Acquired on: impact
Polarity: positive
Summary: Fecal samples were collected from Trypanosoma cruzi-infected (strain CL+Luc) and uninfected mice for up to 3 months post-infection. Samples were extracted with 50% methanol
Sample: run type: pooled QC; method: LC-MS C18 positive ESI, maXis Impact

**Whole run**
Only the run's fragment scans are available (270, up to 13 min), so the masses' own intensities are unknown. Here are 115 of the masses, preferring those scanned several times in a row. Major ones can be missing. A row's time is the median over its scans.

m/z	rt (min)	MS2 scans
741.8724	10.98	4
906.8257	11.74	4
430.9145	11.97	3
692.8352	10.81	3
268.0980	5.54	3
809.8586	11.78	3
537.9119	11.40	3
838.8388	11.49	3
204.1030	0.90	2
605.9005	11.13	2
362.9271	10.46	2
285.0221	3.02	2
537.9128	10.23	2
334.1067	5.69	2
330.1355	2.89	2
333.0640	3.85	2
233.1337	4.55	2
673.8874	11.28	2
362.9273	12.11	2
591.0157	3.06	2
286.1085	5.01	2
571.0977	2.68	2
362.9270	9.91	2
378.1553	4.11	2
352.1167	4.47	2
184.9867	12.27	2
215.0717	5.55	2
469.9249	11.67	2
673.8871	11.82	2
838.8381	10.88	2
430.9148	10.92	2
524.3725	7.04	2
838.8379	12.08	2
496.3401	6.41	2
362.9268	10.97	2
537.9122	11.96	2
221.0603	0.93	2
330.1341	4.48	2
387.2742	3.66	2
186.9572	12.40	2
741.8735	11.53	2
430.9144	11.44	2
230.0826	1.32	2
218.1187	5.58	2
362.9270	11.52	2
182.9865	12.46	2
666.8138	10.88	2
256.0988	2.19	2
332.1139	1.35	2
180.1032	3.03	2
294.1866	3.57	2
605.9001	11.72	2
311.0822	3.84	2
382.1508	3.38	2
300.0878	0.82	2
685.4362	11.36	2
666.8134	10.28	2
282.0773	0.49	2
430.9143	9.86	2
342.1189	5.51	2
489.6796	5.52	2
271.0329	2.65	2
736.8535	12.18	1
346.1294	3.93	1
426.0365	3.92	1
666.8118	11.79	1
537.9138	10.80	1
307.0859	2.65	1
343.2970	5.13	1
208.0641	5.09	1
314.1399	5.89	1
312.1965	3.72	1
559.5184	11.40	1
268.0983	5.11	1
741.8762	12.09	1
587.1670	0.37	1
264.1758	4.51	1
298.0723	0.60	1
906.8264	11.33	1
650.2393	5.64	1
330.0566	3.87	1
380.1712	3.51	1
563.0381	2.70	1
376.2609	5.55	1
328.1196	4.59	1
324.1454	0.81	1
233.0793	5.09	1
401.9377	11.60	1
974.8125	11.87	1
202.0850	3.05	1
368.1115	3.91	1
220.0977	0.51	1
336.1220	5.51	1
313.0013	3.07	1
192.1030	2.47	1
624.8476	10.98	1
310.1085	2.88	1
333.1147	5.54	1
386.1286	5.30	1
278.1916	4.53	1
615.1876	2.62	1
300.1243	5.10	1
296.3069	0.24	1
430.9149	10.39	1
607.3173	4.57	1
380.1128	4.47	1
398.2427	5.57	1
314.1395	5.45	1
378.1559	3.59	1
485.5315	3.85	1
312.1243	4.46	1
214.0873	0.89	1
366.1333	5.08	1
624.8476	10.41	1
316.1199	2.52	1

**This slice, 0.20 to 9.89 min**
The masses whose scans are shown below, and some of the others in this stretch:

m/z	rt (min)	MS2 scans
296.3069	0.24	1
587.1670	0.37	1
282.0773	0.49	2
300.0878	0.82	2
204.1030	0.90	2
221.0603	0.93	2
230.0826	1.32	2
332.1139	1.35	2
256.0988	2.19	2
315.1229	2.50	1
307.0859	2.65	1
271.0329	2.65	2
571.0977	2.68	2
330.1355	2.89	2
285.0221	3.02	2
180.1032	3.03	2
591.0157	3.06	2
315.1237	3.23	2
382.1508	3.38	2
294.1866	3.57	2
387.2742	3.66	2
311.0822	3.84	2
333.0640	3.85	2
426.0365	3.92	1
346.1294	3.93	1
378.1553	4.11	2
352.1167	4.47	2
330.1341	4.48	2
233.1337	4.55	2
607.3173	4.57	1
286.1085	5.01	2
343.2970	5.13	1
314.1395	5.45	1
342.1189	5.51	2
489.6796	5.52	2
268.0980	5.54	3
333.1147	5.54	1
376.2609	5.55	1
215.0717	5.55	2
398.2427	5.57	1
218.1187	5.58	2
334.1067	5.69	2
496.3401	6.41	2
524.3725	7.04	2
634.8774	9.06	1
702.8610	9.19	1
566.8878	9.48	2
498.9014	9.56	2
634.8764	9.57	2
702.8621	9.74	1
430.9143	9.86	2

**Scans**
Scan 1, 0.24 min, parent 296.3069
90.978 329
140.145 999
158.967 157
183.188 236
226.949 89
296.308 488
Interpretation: Ion formula probably C18H38N3+. Confidence 0.85.
Peak assignments: 296.308 C18H38N3+ precursor | 183.188 C11H23N2+ (C7H15N lost) | 140.145 C9H18N+ (C9H20N2 lost)

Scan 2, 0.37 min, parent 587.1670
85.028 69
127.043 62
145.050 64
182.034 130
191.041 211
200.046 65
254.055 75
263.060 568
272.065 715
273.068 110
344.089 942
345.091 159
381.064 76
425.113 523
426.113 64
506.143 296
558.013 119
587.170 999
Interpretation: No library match. No confident formula. Precursor loses C6H10O5 to 425.113, C12H20O10 to 263.060.

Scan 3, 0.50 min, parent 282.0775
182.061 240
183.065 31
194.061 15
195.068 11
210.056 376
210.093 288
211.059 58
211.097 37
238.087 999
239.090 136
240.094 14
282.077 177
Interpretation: Ion C16H12NO4+, likely [M+H]+ of C16H11NO4; structure open. Confidence 0.81.
Peak assignments: 282.077 C16H12NO4+ precursor | 238.087 C15H12NO2+ (CO2 lost) | 210.093 C14H12NO+ (C2O3 lost) | 210.056 C13H8NO2+ (C3H4O2 lost) | 182.061 C12H8NO+ (C4H4O3 lost)

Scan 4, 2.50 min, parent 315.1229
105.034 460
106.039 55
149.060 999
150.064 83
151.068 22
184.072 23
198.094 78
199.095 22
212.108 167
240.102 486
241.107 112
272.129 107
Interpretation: Tentatively Diethylene glycol dibenzoate, O=C(OCCOCCOC(=O)c1ccccc1)c1ccccc1 (C18H18O5, [M+H]+). Confidence 0.52.
Peak assignments: 149.060 C9H9O2+ (C9H10O3 lost) | 105.034 C7H5O+
Possible structures for C18H18O5 [M+H]+ (probability): Diethylene glycol dibenzoate, O=C(OCCOCCOC(=O)c1ccccc1)c1ccccc1 (52%) | other (48%)

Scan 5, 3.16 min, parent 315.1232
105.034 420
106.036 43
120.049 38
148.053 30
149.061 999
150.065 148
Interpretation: Likely Diethylene glycol dibenzoate, O=C(OCCOCCOC(=O)c1ccccc1)c1ccccc1 (C18H18O5, [M+H]+). Confidence 0.84.
Peak assignments: 149.061 C9H9O2+ (C9H10O3 lost) | 105.034 C7H5O+ benzoyl
Possible structures for C18H18O5 [M+H]+ (probability): Diethylene glycol dibenzoate, O=C(OCCOCCOC(=O)c1ccccc1)c1ccccc1 (84%) | other (16%)

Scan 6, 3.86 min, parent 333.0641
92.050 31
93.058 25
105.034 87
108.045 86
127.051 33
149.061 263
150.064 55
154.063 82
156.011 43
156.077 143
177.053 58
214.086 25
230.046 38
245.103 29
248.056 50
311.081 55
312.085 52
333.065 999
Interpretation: [M+Na]+ of C12H14N4O4S; a weak lead is Sulfadimethoxine, COc1cc(NS(=O)(=O)c2ccc(N)cc2)nc(OC)n1 or something close to it. This scan alone may not settle the call. Confidence 0.67.
Peak assignments: 333.065 C12H14N4NaO4S+ precursor | 214.086 C11H13NNaO2+ (CHN3O2S lost) | 177.053 C8H10NaO3+ (C4H4N4OS lost) | 156.077 C6H10N3O2+ (C6H4NNaO2S lost) | 149.061 C9H9O2+ (C3H5N4NaO2S lost) | 108.045 C6H6NO+ | 105.034 C7H5O+ | 92.050 C6H6N+
Possible structures for C12H14N4O4S [M+Na]+ (probability): Sulfadimethoxine, COc1cc(NS(=O)(=O)c2ccc(N)cc2)nc(OC)n1 (23%) | other (77%)

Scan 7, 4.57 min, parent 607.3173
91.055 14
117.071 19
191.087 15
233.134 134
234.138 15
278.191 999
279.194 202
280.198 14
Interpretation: Ion formula probably C33H43N4O7+. Confidence 0.81. Likely class: Tetrapyrroles and derivatives. This scan alone may not settle the call.
Peak assignments: 278.191 C20H24N+ | 233.134 C18H17+

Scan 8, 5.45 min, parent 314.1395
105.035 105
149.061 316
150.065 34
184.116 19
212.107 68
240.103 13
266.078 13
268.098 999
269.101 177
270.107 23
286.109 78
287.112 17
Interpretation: Likely Coumarin 314, CCOC(=O)c1cc2cc3c4c(c2oc1=O)CCCN4CCC3 or a close isomer (C18H19NO4, [M+H]+). Confidence 0.83. Likely class: Coumarins and derivatives.
Peak assignments: 286.109 C16H16NO4+ (C2H4 lost) | 268.098 C16H14NO3+ (C2H6O lost) | 212.107 C14H14NO+ (C4H6O3 lost) | 149.061 C9H9O2+ (C9H11NO2 lost) | 105.035 C7H5O+
Possible structures for C18H19NO4 [M+H]+ (probability): Coumarin 314, CCOC(=O)c1cc2cc3c4c(c2oc1=O)CCCN4CCC3 (47%) | other (53%)

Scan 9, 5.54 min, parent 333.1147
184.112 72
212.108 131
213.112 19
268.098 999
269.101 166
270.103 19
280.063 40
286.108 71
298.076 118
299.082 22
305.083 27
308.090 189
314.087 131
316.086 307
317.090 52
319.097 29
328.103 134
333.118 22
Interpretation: Likely metal adduct ion. Confidence 0.62.

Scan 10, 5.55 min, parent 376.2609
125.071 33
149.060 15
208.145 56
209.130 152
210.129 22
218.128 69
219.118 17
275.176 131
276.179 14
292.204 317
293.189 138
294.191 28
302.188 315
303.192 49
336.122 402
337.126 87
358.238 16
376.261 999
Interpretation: Ion formula C21H34N3O3+; adduct and structure open. Confidence 0.94. Likely class: Benzene and substituted derivatives.
Peak assignments: 376.261 C21H34N3O3+ precursor | 302.188 C17H24N3O2+ (C4H10O lost) | 292.204 C16H26N3O2+ (C5H8O lost) | 275.176 C16H23N2O2+ (C5H11NO lost) | 218.128 C12H16N3O+ (C9H18O2 lost) | 209.130 C11H17N2O2+ (C10H17NO lost) | 208.145 C11H18N3O+ (C10H16O2 lost) | 125.071 C6H9N2O+

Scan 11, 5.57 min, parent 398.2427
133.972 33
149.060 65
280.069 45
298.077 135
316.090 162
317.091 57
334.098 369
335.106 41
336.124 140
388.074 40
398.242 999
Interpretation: Ion formula C21H33N3NaO3+; adduct and structure open. Another ion of the same compound would help confirm this.

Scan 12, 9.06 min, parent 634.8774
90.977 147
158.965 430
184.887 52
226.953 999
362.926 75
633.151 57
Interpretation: Likely salt cluster ion. Confidence 0.80.

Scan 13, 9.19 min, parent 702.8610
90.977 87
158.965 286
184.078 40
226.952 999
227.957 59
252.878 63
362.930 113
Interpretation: Likely salt cluster ion. Confidence 0.82.

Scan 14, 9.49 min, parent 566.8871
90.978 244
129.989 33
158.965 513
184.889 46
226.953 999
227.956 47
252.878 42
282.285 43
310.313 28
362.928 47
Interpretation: Likely salt cluster ion. Confidence 0.80.

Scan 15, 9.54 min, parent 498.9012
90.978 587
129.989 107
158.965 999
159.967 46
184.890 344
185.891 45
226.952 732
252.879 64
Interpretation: Likely salt cluster ion. Confidence 0.96.

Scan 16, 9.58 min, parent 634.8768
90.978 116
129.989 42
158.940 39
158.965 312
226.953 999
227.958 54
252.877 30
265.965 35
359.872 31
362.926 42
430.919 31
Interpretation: Likely salt cluster ion. Confidence 0.80.

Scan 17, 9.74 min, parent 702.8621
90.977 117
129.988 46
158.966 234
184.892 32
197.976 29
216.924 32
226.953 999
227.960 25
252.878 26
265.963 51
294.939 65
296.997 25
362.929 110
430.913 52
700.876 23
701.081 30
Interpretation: Likely salt cluster ion. Confidence 0.82.

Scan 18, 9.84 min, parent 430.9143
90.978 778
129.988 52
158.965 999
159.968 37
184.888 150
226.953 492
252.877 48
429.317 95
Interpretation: Likely salt cluster ion. Confidence 0.80.

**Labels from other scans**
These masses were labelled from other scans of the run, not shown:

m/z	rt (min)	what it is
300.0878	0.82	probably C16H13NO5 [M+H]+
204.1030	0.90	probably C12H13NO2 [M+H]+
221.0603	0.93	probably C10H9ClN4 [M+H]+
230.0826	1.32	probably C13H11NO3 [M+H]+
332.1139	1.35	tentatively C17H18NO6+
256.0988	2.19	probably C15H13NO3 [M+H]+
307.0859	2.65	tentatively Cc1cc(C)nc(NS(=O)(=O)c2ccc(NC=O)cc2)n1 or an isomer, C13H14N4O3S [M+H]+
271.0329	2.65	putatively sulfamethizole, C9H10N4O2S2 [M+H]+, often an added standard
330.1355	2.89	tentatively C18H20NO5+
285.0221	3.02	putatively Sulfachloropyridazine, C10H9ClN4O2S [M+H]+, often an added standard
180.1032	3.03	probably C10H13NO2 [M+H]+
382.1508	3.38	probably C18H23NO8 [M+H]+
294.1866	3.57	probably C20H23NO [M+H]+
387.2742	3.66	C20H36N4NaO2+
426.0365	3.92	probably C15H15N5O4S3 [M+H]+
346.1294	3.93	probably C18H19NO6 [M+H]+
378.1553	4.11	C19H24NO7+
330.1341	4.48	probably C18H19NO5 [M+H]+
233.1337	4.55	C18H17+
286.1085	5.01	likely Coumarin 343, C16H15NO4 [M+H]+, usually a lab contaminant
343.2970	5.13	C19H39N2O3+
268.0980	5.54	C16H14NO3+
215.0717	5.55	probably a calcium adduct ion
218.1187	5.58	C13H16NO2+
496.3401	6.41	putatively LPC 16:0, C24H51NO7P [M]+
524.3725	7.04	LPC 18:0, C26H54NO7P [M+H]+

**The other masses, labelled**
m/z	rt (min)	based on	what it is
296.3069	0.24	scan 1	tentatively C18H38N3+
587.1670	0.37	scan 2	unassigned
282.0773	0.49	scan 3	probably C16H11NO4 [M+H]+
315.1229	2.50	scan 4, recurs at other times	tentatively Diethylene glycol dibenzoate, C18H18O5 [M+H]+, usually a lab contaminant (perhaps background, or a peak's tail)
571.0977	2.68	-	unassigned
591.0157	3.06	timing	probably [2M+Na]+ of the molecule that gives 285.0221 (putatively Sulfachloropyridazine), often an added standard
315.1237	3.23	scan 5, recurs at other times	likely Diethylene glycol dibenzoate, C18H18O5 [M+H]+, usually a lab contaminant (perhaps background, or a peak's tail)
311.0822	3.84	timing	probably [M+H]+ of the molecule that gives 333.0640 (tentatively Sulfadimethoxine or an isomer), often an added standard
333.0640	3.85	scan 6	tentatively Sulfadimethoxine or an isomer, C12H14N4O4S [M+Na]+, often an added standard
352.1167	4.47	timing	probably [M+Na]+ of the molecule that gives 330.1341 (C18H19NO5)
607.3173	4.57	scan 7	tentatively C33H43N4O7+
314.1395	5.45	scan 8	likely Coumarin 314 or an isomer, C18H19NO4 [M+H]+, usually a lab contaminant
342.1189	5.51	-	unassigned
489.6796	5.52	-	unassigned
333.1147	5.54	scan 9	probably a metal adduct ion
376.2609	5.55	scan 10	C21H34N3O3+
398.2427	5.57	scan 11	probably C21H33N3NaO3+
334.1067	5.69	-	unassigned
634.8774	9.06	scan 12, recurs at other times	probably a salt cluster ion (perhaps background, or a peak's tail)
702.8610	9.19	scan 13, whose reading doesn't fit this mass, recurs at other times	unassigned (perhaps background, or a peak's tail)
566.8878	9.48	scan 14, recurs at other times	probably a salt cluster ion (perhaps background, or a peak's tail)
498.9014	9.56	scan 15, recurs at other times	probably a salt cluster ion (perhaps background, or a peak's tail)
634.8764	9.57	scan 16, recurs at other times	probably a salt cluster ion (perhaps background, or a peak's tail)
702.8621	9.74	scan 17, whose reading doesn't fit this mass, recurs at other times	unassigned (perhaps background, or a peak's tail)
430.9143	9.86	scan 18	probably a salt cluster ion

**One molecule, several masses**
- At 3.02 min, 2 masses probably come from one molecule, putatively Sulfachloropyridazine (C10H9ClN4O2S), often an added standard: 285.0221 [M+H]+ and 591.0157 [2M+Na]+.
- At 3.85 min, 2 masses probably come from one molecule, tentatively Sulfadimethoxine or an isomer (C12H14N4O4S), often an added standard: 333.0640 [M+Na]+ and 311.0822 [M+H]+.
- At 4.48 min, 2 masses probably come from one molecule, C18H19NO5: 330.1341 [M+H]+ and 352.1167 [M+Na]+.